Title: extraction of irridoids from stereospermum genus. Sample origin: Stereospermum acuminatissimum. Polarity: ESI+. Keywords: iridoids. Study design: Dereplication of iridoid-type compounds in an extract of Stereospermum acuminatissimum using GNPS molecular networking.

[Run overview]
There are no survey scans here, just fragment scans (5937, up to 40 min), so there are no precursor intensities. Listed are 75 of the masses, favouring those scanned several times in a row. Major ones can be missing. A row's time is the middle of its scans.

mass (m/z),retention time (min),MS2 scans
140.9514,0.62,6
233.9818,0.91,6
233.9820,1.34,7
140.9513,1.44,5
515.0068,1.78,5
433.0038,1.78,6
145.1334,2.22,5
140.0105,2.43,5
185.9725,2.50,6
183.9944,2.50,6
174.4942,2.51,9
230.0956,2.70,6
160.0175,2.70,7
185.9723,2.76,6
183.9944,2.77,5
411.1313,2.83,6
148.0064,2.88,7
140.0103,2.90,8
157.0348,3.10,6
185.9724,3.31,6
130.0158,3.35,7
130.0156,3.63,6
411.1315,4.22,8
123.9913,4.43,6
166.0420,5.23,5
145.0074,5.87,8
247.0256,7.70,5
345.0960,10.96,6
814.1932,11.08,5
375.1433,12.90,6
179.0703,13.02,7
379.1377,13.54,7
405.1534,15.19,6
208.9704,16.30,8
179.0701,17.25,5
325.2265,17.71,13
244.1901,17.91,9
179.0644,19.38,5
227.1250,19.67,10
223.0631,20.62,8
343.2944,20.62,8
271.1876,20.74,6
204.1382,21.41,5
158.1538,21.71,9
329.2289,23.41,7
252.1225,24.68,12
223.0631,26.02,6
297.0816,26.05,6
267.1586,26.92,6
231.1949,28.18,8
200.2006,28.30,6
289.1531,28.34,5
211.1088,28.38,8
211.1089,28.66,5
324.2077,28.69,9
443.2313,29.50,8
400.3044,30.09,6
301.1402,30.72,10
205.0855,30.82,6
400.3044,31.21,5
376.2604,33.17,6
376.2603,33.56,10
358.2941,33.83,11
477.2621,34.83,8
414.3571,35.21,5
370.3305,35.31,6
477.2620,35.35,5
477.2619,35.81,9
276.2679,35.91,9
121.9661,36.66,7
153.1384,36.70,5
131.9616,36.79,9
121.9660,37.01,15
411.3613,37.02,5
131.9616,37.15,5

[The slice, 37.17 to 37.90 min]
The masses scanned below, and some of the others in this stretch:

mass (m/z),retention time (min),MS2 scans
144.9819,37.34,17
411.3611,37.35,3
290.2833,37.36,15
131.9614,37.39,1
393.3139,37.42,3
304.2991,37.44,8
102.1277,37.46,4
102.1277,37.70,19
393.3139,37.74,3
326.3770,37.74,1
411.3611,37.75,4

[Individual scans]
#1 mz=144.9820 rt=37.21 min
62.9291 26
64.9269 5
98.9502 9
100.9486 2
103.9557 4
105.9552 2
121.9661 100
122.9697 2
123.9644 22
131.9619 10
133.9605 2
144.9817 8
Likely inorganic or metal-containing ion.

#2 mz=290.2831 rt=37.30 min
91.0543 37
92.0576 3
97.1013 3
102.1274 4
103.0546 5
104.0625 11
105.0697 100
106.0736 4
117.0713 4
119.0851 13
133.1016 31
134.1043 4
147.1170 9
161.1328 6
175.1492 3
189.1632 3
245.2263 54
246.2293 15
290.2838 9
Composition C20H36N+; not identified further.
Annotated peaks:
- 290.2838 = precursor
- 245.2263 = C18H29+ (loss of C2H7N)
- 161.1328 = C12H17+ (loss of C8H19N)
- 147.1170 = C11H15+ (loss of C9H21N)
- 133.1016 = C10H13+ (loss of C10H23N)
- 119.0851 = C9H11+ (loss of C11H25N)
- 105.0697 = C8H9+ (loss of C12H27N)
- 104.0625 = C8H8+•
- 103.0546 = C8H7+
- 91.0543 = C7H7+ (loss of C13H29N)

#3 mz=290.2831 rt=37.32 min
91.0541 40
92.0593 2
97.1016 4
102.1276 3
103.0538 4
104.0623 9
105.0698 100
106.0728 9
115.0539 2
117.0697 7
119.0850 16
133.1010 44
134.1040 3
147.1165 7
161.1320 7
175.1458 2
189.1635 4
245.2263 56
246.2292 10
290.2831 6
Composition C20H36N+; not identified further.
Annotated peaks:
- 290.2831 = precursor
- 245.2263 = C18H29+ (loss of C2H7N)
- 189.1635 = C14H21+ (loss of C6H15N)
- 161.1320 = C12H17+ (loss of C8H19N)
- 147.1165 = C11H15+ (loss of C9H21N)
- 133.1010 = C10H13+ (loss of C10H23N)
- 119.0850 = C9H11+ (loss of C11H25N)
- 117.0697 = C9H9+
- 105.0698 = C8H9+ (loss of C12H27N)
- 97.1016 = C7H13+ (loss of C13H23N)
- 91.0541 = C7H7+ (loss of C13H29N)

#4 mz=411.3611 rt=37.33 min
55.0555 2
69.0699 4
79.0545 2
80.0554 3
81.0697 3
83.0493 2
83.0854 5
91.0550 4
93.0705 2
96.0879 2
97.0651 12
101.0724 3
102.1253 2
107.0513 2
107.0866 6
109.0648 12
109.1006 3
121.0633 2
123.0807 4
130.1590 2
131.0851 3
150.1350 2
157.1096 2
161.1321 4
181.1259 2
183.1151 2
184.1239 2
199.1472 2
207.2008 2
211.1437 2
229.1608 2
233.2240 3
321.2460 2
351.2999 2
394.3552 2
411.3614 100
Composition C29H47O+; not identified further. Class: Steroids and steroid derivatives.
Annotated peaks:
- 411.3614 = precursor
- 199.1472 = C15H19+
- 184.1239 = C14H16+•
- 161.1321 = C12H17+
- 131.0851 = C10H11+
- 123.0807 = C8H11O+
- 109.1006 = C8H13+
- 109.0648 = C7H9O+
- 97.0651 = C6H9O+
- 93.0705 = C7H9+
- 91.0550 = C7H7+
- 83.0854 = C6H11+
- 83.0493 = C5H7O+
- 81.0697 = C6H9+
- 79.0545 = C6H7+
- 69.0699 = C5H9+
Chance of each structure for C29H46O [M+H]+:
- Stigmasta-4,22-dien-3-one, CCC(C=CC(C)C1CCC2C3CCC4=CC(=O)CCC4(C)C3CCC12C)C(C)C 0.20
- CC(C)=C(C)CCC(C)C1CCC2C3C(C)CC4=CC(=O)CCC4(C)C3CCC12C 0.06
- C=C(CCC(C)C1CCC2C3CCC4=CC(=O)CCC4(C)C3CCC12C)C(C)(C)C 0.04
- C=C(C)C(C)(C)CCC(C)C1CCC2C3CCC4=CC(=O)CCC4(C)C3CCC12C 0.04
- C=C(CCC(C)C1CCC2C3CCC4=CC(=O)CCC4(C)C3CCC12C)C(C)CC 0.03
- not listed 0.63

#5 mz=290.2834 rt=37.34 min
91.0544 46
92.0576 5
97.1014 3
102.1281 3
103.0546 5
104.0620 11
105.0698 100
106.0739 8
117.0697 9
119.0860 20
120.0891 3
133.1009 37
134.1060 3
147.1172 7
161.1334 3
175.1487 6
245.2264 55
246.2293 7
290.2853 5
Composition C20H36N+; not identified further.
Annotated peaks:
- 290.2853 = precursor
- 245.2264 = C18H29+ (loss of C2H7N)
- 175.1487 = C13H19+ (loss of C7H17N)
- 147.1172 = C11H15+ (loss of C9H21N)
- 133.1009 = C10H13+ (loss of C10H23N)
- 119.0860 = C9H11+ (loss of C11H25N)
- 117.0697 = C9H9+
- 105.0698 = C8H9+ (loss of C12H27N)
- 104.0620 = C8H8+•
- 103.0546 = C8H7+
- 91.0544 = C7H7+ (loss of C13H29N)

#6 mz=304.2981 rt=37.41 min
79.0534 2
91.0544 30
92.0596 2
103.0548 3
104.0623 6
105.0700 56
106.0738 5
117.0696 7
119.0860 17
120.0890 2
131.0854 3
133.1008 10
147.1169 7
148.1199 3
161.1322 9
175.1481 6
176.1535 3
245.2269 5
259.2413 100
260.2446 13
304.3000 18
Composition C21H38N+; not identified further.
Annotated peaks:
- 304.3000 = precursor
- 259.2413 = C19H31+ (loss of C2H7N)
- 245.2269 = C18H29+ (loss of C3H9N)
- 175.1481 = C13H19+ (loss of C8H19N)
- 161.1322 = C12H17+ (loss of C9H21N)
- 147.1169 = C11H15+ (loss of C10H23N)
- 133.1008 = C10H13+ (loss of C11H25N)
- 119.0860 = C9H11+ (loss of C12H27N)
- 117.0696 = C9H9+
- 105.0700 = C8H9+ (loss of C13H29N)
- 91.0544 = C7H7+

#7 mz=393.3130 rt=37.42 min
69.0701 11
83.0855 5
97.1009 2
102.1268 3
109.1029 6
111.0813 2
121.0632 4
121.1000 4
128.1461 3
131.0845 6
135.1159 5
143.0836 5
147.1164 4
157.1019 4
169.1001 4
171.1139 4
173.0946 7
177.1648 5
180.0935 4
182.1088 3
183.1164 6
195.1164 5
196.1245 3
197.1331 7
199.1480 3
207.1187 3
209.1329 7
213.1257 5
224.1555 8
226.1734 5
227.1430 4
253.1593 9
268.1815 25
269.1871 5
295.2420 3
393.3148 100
Ion formula probably C28H41O+. This scan alone may not settle the call.
Annotated peaks:
- 393.3148 = precursor
- 295.2420 = C22H31+ (loss of C6H10O)
- 268.1815 = C19H24O+•
- 253.1593 = C18H21O+ (loss of C10H20)
- 227.1430 = C16H19O+ (loss of C12H22)
- 224.1555 = C17H20+•
- 209.1329 = C16H17+ (loss of C12H24O)
- 199.1480 = C15H19+ (loss of C13H22O)
- 197.1331 = C15H17+ (loss of C13H24O)
- 196.1245 = C15H16+•
- 195.1164 = C15H15+ (loss of C13H26O)
- 183.1164 = C14H15+
- 182.1088 = C14H14+•
- 180.0935 = C14H12+•
- 157.1019 = C12H13+
- 147.1164 = C11H15+
- 135.1159 = C10H15+
- 111.0813 = C7H11O+
- 97.1009 = C7H13+
- 83.0855 = C6H11+
- 69.0701 = C5H9+
Chance of each structure for C28H40O [M+H]+:
- Ergosta-4,6,8(14),22-tetraen-3-one, CC(C)C(C)C=CC(C)C1CCC2=C3C=CC4=CC(=O)CCC4(C)C3CCC21C 0.33
- not listed 0.67

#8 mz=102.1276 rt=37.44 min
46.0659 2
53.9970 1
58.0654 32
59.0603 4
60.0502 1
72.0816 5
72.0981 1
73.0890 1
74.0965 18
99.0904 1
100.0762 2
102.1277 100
Ion C6H16N+, likely [M+H]+ of C6H15N; structure open. Class: Organonitrogen compounds.
Annotated peaks:
- 102.1277 = precursor
- 74.0965 = C4H12N+ (loss of C2H4)
- 72.0816 = C4H10N+ (loss of C2H6)
- 58.0654 = C3H8N+ (loss of C3H8)
- 46.0659 = C2H8N+ (loss of C4H8)
Chance of each structure for C6H15N [M+H]+:
- Triethylamine, CCN(CC)CC 0.55
- not listed 0.45

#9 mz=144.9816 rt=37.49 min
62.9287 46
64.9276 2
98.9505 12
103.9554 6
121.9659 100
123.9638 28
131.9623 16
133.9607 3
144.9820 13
Likely inorganic or metal-containing ion.

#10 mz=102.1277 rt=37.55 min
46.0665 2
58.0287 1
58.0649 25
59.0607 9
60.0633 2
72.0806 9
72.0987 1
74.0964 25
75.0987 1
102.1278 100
Ion C6H16N+, likely [M+H]+ of C6H15N; structure open. Class: Organonitrogen compounds.
Annotated peaks:
- 102.1278 = precursor
- 74.0964 = C4H12N+ (loss of C2H4)
- 72.0806 = C4H10N+ (loss of C2H6)
- 58.0649 = C3H8N+ (loss of C3H8)
Chance of each structure for C6H15N [M+H]+:
- Triethylamine, CCN(CC)CC 0.55
- not listed 0.45

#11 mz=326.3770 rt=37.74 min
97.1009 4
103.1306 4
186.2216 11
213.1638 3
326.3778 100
Tentatively Didecyl-dimethylammonium, CCCCCCCCCC[N+](C)(C)CCCCCCCCCC or a related isomer (C22H48N, [M]+). Class: Organonitrogen compounds.
Annotated peaks:
- 326.3778 = precursor
- 186.2216 = C12H28N+ (loss of C10H20)
- 97.1009 = C7H13+
Chance of each structure for C22H48N [M]+:
- Didecyl-dimethylammonium, CCCCCCCCCC[N+](C)(C)CCCCCCCCCC 0.32
- not listed 0.68

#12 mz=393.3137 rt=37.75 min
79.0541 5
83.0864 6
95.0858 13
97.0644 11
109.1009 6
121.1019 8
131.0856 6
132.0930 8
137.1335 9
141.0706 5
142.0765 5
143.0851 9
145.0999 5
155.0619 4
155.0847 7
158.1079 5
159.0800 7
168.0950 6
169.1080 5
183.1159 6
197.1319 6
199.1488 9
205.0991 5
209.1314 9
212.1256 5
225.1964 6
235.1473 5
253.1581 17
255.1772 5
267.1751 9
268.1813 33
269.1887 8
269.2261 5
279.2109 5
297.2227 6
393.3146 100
Ion formula probably C28H41O+.
Annotated peaks:
- 393.3146 = precursor
- 279.2109 = C21H27+ (loss of C7H14O)
- 269.2261 = C20H29+ (loss of C8H12O)
- 268.1813 = C19H24O+•
- 267.1751 = C19H23O+ (loss of C9H18)
- 253.1581 = C18H21O+ (loss of C10H20)
- 235.1473 = C18H19+ (loss of C10H22O)
- 199.1488 = C15H19+ (loss of C13H22O)
- 197.1319 = C15H17+ (loss of C13H24O)
- 183.1159 = C14H15+
- 159.0800 = C11H11O+
- 155.0847 = C12H11+
- 143.0851 = C11H11+
- 141.0706 = C11H9+
- 137.1335 = C10H17+
- 132.0930 = C10H12+•
- 131.0856 = C10H11+
- 121.1019 = C9H13+
- 109.1009 = C8H13+
- 97.0644 = C6H9O+
- 95.0858 = C7H11+
- 83.0864 = C6H11+
- 79.0541 = C6H7+

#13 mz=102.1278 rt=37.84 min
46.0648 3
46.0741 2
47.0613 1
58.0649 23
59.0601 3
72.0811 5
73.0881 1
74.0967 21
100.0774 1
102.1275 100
Ion C6H16N+, likely [M+H]+ of C6H15N; structure open. Class: Organonitrogen compounds.
Annotated peaks:
- 102.1275 = precursor
- 74.0967 = C4H12N+ (loss of C2H4)
- 72.0811 = C4H10N+ (loss of C2H6)
- 58.0649 = C3H8N+ (loss of C3H8)
- 46.0648 = C2H8N+ (loss of C4H8)
Chance of each structure for C6H15N [M+H]+:
- Triethylamine, CCN(CC)CC 0.54
- not listed 0.46

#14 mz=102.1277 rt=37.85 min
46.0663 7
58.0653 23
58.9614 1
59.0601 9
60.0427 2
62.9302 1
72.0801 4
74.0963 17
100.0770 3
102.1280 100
Ion C6H16N+, likely [M+H]+ of C6H15N; structure open. Class: Organonitrogen compounds.
Annotated peaks:
- 102.1280 = precursor
- 74.0963 = C4H12N+ (loss of C2H4)
- 72.0801 = C4H10N+ (loss of C2H6)
- 58.0653 = C3H8N+ (loss of C3H8)
Chance of each structure for C6H15N [M+H]+:
- Triethylamine, CCN(CC)CC 0.55
- not listed 0.45

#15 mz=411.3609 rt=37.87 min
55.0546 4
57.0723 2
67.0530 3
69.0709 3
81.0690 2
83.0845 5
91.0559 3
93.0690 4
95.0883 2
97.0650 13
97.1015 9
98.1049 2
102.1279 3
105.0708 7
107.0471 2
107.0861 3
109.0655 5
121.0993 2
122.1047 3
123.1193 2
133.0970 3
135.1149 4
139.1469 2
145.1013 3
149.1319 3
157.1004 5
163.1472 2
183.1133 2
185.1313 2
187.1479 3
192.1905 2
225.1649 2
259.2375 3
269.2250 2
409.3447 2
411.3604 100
Composition C29H47O+; not identified further.

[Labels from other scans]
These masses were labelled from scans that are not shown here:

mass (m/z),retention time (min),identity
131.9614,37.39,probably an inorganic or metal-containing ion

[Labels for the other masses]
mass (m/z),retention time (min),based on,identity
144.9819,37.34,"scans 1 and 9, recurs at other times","probably an inorganic or metal-containing ion (perhaps background, or a peak's tail)"
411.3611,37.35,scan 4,C29H47O+
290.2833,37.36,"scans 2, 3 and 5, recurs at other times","C20H36N+ (perhaps background, or a peak's tail)"
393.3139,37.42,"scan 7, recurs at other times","tentatively C28H41O+ (perhaps background, or a peak's tail)"
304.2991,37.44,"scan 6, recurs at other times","C21H38N+ (perhaps background, or a peak's tail)"
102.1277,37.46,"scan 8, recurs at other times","probably C6H15N [M+H]+ (perhaps background, or a peak's tail)"
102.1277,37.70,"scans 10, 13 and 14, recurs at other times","probably C6H15N [M+H]+ (perhaps background, or a peak's tail)"
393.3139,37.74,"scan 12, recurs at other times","tentatively C28H41O+ (perhaps background, or a peak's tail)"
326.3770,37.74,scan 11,"tentatively Didecyl-dimethylammonium or an isomer, C22H48N [M]+, usually a lab contaminant"
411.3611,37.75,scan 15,probably C29H47O+